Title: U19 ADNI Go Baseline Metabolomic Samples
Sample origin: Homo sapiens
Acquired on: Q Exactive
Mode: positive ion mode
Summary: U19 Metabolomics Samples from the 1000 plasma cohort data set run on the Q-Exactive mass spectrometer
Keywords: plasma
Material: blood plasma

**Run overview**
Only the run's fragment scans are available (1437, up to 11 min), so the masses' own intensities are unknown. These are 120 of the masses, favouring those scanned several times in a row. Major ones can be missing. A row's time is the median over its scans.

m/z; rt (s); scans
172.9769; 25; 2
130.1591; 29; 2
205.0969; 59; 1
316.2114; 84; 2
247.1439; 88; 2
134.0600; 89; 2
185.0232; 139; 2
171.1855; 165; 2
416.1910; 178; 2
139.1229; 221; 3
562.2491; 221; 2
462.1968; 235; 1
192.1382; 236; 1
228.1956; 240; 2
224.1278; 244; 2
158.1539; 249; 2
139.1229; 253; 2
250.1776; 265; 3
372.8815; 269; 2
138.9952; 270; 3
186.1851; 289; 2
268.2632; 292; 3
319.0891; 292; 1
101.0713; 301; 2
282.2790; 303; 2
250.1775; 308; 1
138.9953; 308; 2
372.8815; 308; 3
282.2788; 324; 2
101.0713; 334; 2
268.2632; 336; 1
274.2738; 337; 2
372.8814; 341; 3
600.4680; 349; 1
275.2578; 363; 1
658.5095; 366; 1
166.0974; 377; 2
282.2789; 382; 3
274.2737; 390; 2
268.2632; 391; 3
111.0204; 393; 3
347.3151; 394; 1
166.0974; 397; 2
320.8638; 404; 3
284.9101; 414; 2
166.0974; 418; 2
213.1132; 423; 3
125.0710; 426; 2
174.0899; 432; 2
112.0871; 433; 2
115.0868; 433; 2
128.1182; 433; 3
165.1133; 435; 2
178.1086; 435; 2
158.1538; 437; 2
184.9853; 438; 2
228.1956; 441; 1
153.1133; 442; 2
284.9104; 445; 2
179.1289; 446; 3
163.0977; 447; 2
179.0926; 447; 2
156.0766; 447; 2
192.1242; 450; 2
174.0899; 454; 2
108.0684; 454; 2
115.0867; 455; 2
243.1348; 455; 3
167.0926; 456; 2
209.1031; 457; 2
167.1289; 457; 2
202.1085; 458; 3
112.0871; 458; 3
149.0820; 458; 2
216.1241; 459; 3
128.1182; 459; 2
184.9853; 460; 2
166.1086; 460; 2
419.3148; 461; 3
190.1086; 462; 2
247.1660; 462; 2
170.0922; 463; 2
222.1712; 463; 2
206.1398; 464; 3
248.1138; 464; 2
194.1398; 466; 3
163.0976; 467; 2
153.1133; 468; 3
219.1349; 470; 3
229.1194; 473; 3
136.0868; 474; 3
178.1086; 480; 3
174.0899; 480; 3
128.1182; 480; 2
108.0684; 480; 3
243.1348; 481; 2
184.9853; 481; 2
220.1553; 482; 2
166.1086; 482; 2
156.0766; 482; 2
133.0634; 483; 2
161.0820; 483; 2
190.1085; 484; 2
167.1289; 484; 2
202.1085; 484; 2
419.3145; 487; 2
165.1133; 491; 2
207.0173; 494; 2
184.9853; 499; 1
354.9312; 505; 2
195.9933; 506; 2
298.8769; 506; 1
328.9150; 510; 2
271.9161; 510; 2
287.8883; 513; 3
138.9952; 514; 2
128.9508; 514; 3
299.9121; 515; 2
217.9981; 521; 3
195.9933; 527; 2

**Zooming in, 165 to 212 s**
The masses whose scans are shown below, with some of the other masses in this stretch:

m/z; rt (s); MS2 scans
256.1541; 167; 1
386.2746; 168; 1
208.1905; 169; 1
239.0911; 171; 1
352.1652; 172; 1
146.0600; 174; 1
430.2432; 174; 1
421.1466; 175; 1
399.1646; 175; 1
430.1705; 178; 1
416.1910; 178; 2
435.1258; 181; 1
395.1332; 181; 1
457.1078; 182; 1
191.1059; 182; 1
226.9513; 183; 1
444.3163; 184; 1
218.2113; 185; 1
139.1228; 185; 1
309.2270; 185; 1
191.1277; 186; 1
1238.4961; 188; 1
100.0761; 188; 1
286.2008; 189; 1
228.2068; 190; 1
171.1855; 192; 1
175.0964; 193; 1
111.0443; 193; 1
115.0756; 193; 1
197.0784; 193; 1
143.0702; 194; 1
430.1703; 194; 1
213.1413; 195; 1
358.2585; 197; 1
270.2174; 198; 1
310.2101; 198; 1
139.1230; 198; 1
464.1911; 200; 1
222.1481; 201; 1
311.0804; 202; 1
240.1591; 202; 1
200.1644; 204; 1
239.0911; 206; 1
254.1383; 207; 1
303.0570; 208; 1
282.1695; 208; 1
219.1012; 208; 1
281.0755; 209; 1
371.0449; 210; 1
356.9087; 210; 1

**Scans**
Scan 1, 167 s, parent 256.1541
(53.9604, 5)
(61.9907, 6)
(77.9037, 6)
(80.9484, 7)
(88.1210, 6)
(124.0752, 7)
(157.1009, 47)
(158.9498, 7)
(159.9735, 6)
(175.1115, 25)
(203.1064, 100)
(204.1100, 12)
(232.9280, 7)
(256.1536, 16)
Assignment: Likely formula C13H18O4 ([M+NH4]+, ion C13H22NO4+). Estimated probability 0.95.
Annotated peaks: 256.1536 C13H22NO4+ (precursor); 203.1064 C13H15O2+ (2 H2O + NH3 lost); 175.1115 C12H15O+; 157.1009 C12H13+

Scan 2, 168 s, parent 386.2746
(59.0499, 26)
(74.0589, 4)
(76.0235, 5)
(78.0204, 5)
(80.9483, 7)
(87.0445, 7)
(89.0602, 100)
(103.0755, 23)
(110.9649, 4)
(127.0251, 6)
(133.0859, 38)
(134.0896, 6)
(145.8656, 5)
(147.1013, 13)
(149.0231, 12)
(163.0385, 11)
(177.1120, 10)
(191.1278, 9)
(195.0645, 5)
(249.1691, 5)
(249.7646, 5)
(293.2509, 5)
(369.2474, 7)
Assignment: Likely formula C17H36O8 ([M+NH4]+, ion C17H40NO8+). Estimated probability 0.95. Class: Organooxygen compounds.
Annotated peaks: 369.2474 C17H37O8+ (NH3 lost); 191.1278 C9H19O4+; 177.1120 C8H17O4+; 147.1013 C7H15O3+; 133.0859 C6H13O3+; 103.0755 C5H11O2+; 89.0602 C4H9O2+; 87.0445 C4H7O2+; 59.0499 C3H7O+

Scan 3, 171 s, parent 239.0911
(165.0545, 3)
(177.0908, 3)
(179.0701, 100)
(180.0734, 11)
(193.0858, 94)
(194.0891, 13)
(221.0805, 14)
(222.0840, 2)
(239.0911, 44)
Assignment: Level 3: related to the [M+H-H2O]+ ion of 3-hydroxy-4,6-nonadienoic acid, CCC=CC=CC(O)CC(=O)O, with +C3H2O3 (+86.0004 Da). Ion formula C12H15O5+. The formula is firmer than the structure.
Annotated peaks: 239.0911 C12H15O5+ (precursor); 221.0805 C12H13O4+ (H2O lost); 193.0858 C11H13O3+ (CH2O2 lost); 179.0701 C10H11O3+ (C2H4O2 lost); 165.0545 C9H9O3+ (C3H6O2 lost)

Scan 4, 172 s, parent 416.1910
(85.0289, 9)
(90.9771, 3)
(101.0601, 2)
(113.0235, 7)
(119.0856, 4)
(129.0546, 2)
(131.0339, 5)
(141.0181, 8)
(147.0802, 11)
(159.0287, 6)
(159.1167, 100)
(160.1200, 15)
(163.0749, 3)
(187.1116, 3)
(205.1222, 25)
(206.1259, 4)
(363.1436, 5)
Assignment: Likely formula C19H26O9 ([M+NH4]+, ion C19H30NO9+). Estimated probability 0.99.
Annotated peaks: 363.1436 C19H23O7+ (2 H2O + NH3 lost); 205.1222 C13H17O2+; 159.1167 C12H15+; 159.0287 C6H7O5+; 147.0802 C10H11O+; 141.0181 C6H5O4+; 131.0339 C5H7O4+; 113.0235 C5H5O3+; 85.0289 C4H5O2+

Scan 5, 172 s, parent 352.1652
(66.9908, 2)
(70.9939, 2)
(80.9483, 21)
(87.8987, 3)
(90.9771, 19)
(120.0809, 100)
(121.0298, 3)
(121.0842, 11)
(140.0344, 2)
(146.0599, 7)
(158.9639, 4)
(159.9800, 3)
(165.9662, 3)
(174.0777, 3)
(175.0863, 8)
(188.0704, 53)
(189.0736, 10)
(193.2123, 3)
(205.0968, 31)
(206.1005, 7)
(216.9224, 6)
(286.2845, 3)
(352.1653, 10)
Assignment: H-phe-trp-oh, NC(Cc1ccccc1)C(=O)NC(Cc1c[nH]c2ccccc12)C(=O)O or a close isomer (C20H21N3O3, [M+H]+). Estimated probability 0.99. Class: Carboxylic acids and derivatives.
Annotated peaks: 352.1653 C20H22N3O3+ (precursor); 205.0968 C11H13N2O2+; 188.0704 C11H10NO2+; 175.0863 C10H11N2O+; 146.0599 C9H8NO+; 120.0809 C8H10N+

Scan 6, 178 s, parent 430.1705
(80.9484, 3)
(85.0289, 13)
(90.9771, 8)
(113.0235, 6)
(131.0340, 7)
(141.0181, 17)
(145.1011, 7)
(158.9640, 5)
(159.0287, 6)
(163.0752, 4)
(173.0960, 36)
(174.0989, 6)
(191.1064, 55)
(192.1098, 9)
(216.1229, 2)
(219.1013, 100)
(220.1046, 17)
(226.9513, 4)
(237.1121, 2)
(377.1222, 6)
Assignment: Likely formula C19H24O10 ([M+NH4]+, ion C19H28NO10+). Estimated probability 1.00.
Annotated peaks: 377.1222 C19H21O8+ (2 H2O + NH3 lost); 219.1013 C13H15O3+; 191.1064 C12H15O2+; 173.0960 C12H13O+; 163.0752 C10H11O2+; 159.0287 C6H7O5+; 145.1011 C11H13+; 141.0181 C6H5O4+; 131.0340 C5H7O4+; 113.0235 C5H5O3+; 85.0289 C4H5O2+
Ranked candidates for C19H24O10 [M+NH4]+: CC(Cc1ccc(C(C)C(=O)OC2OC(C(=O)O)C(O)C(O)C2O)cc1)C(=O)O, p=14%; CC(Cc1ccc(C(C)C(=O)O)cc1)C(=O)OC1OC(C(=O)O)C(O)C(O)C1O (in silico), p=4%; something else, p=82%

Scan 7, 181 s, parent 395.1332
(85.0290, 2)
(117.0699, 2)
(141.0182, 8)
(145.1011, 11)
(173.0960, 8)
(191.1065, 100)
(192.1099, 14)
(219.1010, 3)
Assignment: Composition C19H23O9+; not identified further. Estimated probability 0.92.
Annotated peaks: 191.1065 C12H15O2+; 173.0960 C12H13O+; 145.1011 C11H13+; 141.0182 C6H5O4+

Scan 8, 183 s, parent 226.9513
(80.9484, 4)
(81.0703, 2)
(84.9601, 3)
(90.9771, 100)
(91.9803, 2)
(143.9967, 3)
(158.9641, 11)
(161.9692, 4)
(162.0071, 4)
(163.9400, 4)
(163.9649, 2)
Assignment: Reads as salt cluster ion. Estimated probability 0.97.

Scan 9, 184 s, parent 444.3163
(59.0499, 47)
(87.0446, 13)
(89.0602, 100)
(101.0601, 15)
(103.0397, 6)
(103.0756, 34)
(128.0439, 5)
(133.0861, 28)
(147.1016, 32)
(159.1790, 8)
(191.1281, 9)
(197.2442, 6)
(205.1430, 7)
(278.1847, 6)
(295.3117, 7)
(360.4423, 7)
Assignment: Likely formula C20H42O9 ([M+NH4]+, ion C20H46NO9+). Estimated probability 0.97. Class: Organooxygen compounds.
Annotated peaks: 205.1430 C10H21O4+; 191.1281 C9H19O4+; 147.1016 C7H15O3+; 133.0861 C6H13O3+; 103.0756 C5H11O2+; 103.0397 C4H7O3+; 101.0601 C5H9O2+; 89.0602 C4H9O2+; 87.0446 C4H7O2+; 59.0499 C3H7O+

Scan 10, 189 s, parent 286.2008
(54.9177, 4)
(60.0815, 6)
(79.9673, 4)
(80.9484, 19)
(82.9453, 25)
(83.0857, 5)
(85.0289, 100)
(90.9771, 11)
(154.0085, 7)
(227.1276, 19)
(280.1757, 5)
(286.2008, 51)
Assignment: Level 3: CAR 8:1 | C15H27NO4 | [M+H]+. The chain is known only by its carbons and double bonds.
Annotated peaks: 286.2008 C15H28NO4+ (precursor); 227.1276 C12H19O4+ (C3H9N lost); 85.0289 C4H5O2+; 83.0857 C6H11+; 60.0815 C3H10N+

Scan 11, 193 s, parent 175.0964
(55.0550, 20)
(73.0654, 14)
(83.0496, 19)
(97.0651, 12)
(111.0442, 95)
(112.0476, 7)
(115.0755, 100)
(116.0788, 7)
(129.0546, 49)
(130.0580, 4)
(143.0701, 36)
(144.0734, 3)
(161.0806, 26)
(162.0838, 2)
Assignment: [M+H]+ of C8H14O4, probably Dimethyl adipate, COC(=O)CCCCC(=O)OC. Estimated probability 0.77. Class: Fatty Acyls.
Annotated peaks: 161.0806 C7H13O4+ (CH2 lost); 143.0701 C7H11O3+ (CH4O lost); 129.0546 C6H9O3+ (C2H6O lost); 115.0755 C6H11O2+ (*CCCCC(=O)OC); 111.0442 C6H7O2+; 97.0651 C6H9O+ (C2H6O3 lost); 83.0496 C5H7O+ (C3H8O3 lost); 73.0654 C4H9O+; 55.0550 C4H7+
Ranked candidates for C8H14O4 [M+H]+: Dimethyl adipate, COC(=O)CCCCC(=O)OC, p=77%; something else, p=23%

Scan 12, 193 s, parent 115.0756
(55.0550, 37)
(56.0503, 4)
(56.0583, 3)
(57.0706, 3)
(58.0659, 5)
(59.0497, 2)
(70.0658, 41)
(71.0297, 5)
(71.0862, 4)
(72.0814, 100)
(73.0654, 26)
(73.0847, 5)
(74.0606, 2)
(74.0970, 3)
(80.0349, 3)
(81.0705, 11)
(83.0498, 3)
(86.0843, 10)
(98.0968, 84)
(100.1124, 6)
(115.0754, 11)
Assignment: Losses from the precursor: C2H2O to 73.0654, C2H4O2 to 55.0550. No formula scored well. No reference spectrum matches.

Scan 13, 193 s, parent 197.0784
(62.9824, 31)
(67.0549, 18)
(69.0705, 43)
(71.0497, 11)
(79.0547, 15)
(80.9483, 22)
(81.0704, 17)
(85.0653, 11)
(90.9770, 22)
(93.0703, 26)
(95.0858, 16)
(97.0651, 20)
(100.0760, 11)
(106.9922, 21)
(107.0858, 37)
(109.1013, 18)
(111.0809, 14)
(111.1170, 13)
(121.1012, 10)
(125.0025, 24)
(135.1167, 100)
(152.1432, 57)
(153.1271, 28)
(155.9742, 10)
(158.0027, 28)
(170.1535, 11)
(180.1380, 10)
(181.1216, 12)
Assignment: Elutes with scan 11, and the two masses fit one molecule, C8H14O4, as [M+H]+ there and [M+Na]+ here. The ion is then C8H14NaO4+.

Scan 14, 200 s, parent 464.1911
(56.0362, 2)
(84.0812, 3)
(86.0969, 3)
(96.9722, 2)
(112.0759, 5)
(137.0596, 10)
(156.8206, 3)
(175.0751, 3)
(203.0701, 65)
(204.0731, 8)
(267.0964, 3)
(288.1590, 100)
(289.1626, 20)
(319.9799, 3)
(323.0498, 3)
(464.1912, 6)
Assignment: Likely formula C23H29NO9 ([M+H]+, ion C23H30NO9+). Estimated probability 0.97. Class: Organooxygen compounds.
Annotated peaks: 464.1912 C23H30NO9+ (precursor); 288.1590 C17H22NO3+; 203.0701 C12H11O3+; 137.0596 C8H9O2+; 112.0759 C6H10NO+
Ranked candidates for C23H29NO9 [M+H]+: COc1cc(C=CC=CC(=O)N2CCCCC2)ccc1OC1OC(C(=O)O)C(O)C(O)C1O (in silico), p=21%; COc1ccc(C=CC=CC(=O)N2CCCCC2)cc1OC1OC(C(=O)O)C(O)C(O)C1O (in silico), p=3%; something else, p=76%

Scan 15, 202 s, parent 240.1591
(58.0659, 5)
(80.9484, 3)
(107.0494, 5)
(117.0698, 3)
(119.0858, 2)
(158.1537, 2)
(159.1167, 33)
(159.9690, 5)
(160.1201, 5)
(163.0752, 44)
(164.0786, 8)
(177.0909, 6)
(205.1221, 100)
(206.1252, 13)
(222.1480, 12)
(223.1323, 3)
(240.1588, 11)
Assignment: Composition C13H22NO3+; not identified further. Estimated probability 1.00. Class: Phenylpropanoic acids.
Annotated peaks: 240.1588 C13H22NO3+ (precursor); 222.1480 C13H20NO2+ (H2O lost); 205.1221 C13H17O2+ (H2O + NH3 lost); 177.0909 C11H13O2+; 163.0752 C10H11O2+; 159.1167 C12H15+; 107.0494 C7H7O+

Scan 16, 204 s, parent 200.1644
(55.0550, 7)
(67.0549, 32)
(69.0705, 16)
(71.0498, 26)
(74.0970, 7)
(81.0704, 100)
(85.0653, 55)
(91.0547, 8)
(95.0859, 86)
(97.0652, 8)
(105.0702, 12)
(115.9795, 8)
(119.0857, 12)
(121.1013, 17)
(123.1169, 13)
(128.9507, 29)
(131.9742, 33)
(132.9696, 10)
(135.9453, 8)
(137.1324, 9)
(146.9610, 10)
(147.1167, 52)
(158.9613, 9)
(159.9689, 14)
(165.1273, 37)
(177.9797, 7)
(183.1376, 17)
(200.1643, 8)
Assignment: Composition C11H22NO2+; not identified further. Estimated probability 0.96.
Annotated peaks: 200.1643 C11H22NO2+ (precursor); 183.1376 C11H19O2+ (NH3 lost); 165.1273 C11H17O+ (H2O + NH3 lost); 147.1167 C11H15+ (2 H2O + NH3 lost); 137.1324 C10H17+ (CH5NO2 lost); 123.1169 C9H15+ (C2H7NO2 lost); 121.1013 C9H13+; 119.0857 C9H11+; 105.0702 C8H9+; 97.0652 C6H9O+; 95.0859 C7H11+; 91.0547 C7H7+; 85.0653 C5H9O+; 81.0704 C6H9+; 71.0498 C4H7O+; 69.0705 C5H9+; 67.0549 C5H7+; 55.0550 C4H7+

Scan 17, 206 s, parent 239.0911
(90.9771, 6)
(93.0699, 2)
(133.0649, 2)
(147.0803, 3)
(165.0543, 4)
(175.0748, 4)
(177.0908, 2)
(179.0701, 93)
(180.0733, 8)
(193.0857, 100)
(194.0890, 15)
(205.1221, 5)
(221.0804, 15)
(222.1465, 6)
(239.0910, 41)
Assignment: Likely formula C12H14O5 ([M+H]+, ion C12H15O5+). Estimated probability 0.97.
Annotated peaks: 239.0910 C12H15O5+ (precursor); 221.0804 C12H13O4+ (H2O lost); 193.0857 C11H13O3+ (CH2O2 lost); 179.0701 C10H11O3+ (C2H4O2 lost); 165.0543 C9H9O3+ (C3H6O2 lost)
Ranked candidates for C12H14O5 [M+H]+: 3-carboxy-4-methyl-5-propylene-2-furanpropanoic acid, CC=Cc1oc(CCC(=O)O)c(C(=O)O)c1C, p=19%; 3,4-dimethyl-5-carboxyethyl-2-furanacrylic acid, Cc1c(C=CC(=O)O)oc(CCC(=O)O)c1C, p=14%; CC1=CC(=O)C(CC(=O)O)(CC(=O)O)C(C)=C1, p=4%; CC1=CC=C(C)C(CC(=O)O)(CC(=O)O)C1=O, p=3%; something else, p=60%

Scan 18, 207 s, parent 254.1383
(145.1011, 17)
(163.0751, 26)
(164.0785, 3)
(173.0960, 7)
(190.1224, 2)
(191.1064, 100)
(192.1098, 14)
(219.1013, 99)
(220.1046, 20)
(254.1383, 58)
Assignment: Best structure, with high confidence: Ibuprofen carboxy acid, CC(Cc1ccc(C(C)C(=O)O)cc1)C(=O)O (C13H16O4, [M+NH4]+). Estimated probability 0.92. Class: Phenylpropanoic acids.
Annotated peaks: 254.1383 C13H20NO4+ (precursor); 219.1013 C13H15O3+ (H2O + NH3 lost); 191.1064 C12H15O2+ (CH5NO2 lost); 173.0960 C12H13O+; 163.0751 C10H11O2+ (C3H9NO2 lost); 145.1011 C11H13+
Ranked candidates for C13H16O4 [M+NH4]+: Ibuprofen carboxy acid, CC(Cc1ccc(C(C)C(=O)O)cc1)C(=O)O, p=92%; something else, p=8%

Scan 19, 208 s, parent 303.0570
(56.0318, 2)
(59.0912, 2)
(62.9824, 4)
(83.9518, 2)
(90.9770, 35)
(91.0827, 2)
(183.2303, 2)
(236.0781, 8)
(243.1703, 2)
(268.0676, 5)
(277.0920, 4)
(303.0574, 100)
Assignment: Reads as inorganic or metal-containing ion. Estimated probability 0.80.

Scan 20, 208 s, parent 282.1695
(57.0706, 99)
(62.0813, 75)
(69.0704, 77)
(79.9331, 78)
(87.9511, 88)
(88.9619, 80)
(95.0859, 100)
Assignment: Ion formula probably C15H24NO4+.

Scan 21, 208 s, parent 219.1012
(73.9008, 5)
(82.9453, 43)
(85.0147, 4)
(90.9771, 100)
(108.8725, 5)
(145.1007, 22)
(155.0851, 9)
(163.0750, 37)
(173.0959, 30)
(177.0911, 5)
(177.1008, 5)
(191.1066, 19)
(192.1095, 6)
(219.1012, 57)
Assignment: Elutes with scan 18, and the two masses fit one molecule, C13H16O4, as [M+NH4]+ there and [M+H-H2O]+ here. That would make the ion C13H15O3+.

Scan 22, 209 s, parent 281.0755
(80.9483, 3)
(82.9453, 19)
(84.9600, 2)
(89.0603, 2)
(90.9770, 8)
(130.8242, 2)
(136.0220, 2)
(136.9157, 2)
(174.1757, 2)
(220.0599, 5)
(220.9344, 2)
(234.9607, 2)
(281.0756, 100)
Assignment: Elutes with scan 18, and the two masses fit one molecule, C13H16O4, as [M+NH4]+ there and [M+2Na-H]+ here. Going by this scan only: Reads as inorganic or metal-containing ion. A better scan would help confirm this. Estimated probability 0.78.

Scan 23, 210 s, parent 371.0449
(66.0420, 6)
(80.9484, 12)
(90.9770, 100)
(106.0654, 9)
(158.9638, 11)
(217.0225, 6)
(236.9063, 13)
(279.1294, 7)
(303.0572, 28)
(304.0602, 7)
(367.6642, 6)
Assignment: Reads as inorganic or metal-containing ion. Estimated probability 0.80.

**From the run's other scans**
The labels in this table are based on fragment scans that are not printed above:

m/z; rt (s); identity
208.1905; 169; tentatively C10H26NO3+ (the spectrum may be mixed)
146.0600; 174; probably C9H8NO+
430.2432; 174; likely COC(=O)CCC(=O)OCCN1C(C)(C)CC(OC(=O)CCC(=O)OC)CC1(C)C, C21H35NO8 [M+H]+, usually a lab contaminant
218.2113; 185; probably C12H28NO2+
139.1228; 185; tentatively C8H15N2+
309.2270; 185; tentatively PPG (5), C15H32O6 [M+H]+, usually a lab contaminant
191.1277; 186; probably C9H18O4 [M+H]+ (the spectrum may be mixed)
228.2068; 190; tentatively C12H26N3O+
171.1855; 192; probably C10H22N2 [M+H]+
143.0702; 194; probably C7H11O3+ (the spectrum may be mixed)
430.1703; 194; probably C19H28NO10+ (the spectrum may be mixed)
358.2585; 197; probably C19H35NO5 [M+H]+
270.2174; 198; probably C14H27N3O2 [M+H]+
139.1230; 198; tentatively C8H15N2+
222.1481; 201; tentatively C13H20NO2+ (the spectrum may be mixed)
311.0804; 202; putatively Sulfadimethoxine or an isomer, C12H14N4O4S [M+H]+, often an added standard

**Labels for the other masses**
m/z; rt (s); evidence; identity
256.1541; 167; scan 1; probably C13H18O4 [M+NH4]+
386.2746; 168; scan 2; probably C17H36O8 [M+NH4]+
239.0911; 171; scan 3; C12H15O5+
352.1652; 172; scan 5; H-phe-trp-oh or an isomer, C20H21N3O3 [M+H]+
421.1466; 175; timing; probably [M+Na]+ of the molecule that gives 416.1910 (C19H26O9)
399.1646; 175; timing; probably [M+H]+ of the molecule that gives 416.1910 (C19H26O9)
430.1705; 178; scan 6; probably C19H24O10 [M+NH4]+
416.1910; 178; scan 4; probably C19H26O9 [M+NH4]+
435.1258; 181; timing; probably [M+Na]+ of the molecule that gives 430.1705 (C19H24O10)
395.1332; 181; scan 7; C19H23O9+
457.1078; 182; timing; probably [M+2Na-H]+ of the molecule that gives 430.1705 (C19H24O10)
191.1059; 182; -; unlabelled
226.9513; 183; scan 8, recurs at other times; probably a salt cluster ion (perhaps background, or a peak's tail)
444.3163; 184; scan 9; probably C20H42O9 [M+NH4]+
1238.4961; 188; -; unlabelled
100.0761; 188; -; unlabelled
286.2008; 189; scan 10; CAR 8:1, C15H27NO4 [M+H]+
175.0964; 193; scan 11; likely Dimethyl adipate, C8H14O4 [M+H]+, usually a lab contaminant
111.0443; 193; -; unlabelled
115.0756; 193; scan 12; unlabelled
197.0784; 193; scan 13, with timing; probably [M+Na]+ of the molecule that gives 175.0964 (likely Dimethyl adipate), usually a lab contaminant
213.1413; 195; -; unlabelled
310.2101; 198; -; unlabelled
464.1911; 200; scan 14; probably C23H29NO9 [M+H]+
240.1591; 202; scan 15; C13H22NO3+
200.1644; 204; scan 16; C11H22NO2+
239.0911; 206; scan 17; probably C12H14O5 [M+H]+
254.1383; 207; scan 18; Ibuprofen carboxy acid, C13H16O4 [M+NH4]+
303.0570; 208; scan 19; probably an inorganic or metal-containing ion
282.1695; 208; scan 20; tentatively C15H24NO4+
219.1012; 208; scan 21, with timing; probably [M+H-H2O]+ of the molecule that gives 254.1383 (Ibuprofen carboxy acid)
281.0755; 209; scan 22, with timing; probably [M+2Na-H]+ of the molecule that gives 254.1383 (Ibuprofen carboxy acid)
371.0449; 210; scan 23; probably an inorganic or metal-containing ion
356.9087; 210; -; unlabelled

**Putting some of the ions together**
- At 178 s, 3 masses probably come from one molecule, C19H24O10: 430.1705 [M+NH4]+, 435.1258 [M+Na]+ and 457.1078 [M+2Na-H]+.
- At 178 s, 3 masses probably come from one molecule, C19H26O9: 416.1910 [M+NH4]+, 399.1646 [M+H]+ and 421.1466 [M+Na]+.
- At 193 s, 2 masses probably come from one molecule, likely Dimethyl adipate (C8H14O4), usually a lab contaminant: 175.0964 [M+H]+ and 197.0784 [M+Na]+.
- At 207 s, 3 masses probably come from one molecule, Ibuprofen carboxy acid (C13H16O4): 254.1383 [M+NH4]+, 219.1012 [M+H-H2O]+ and 281.0755 [M+2Na-H]+.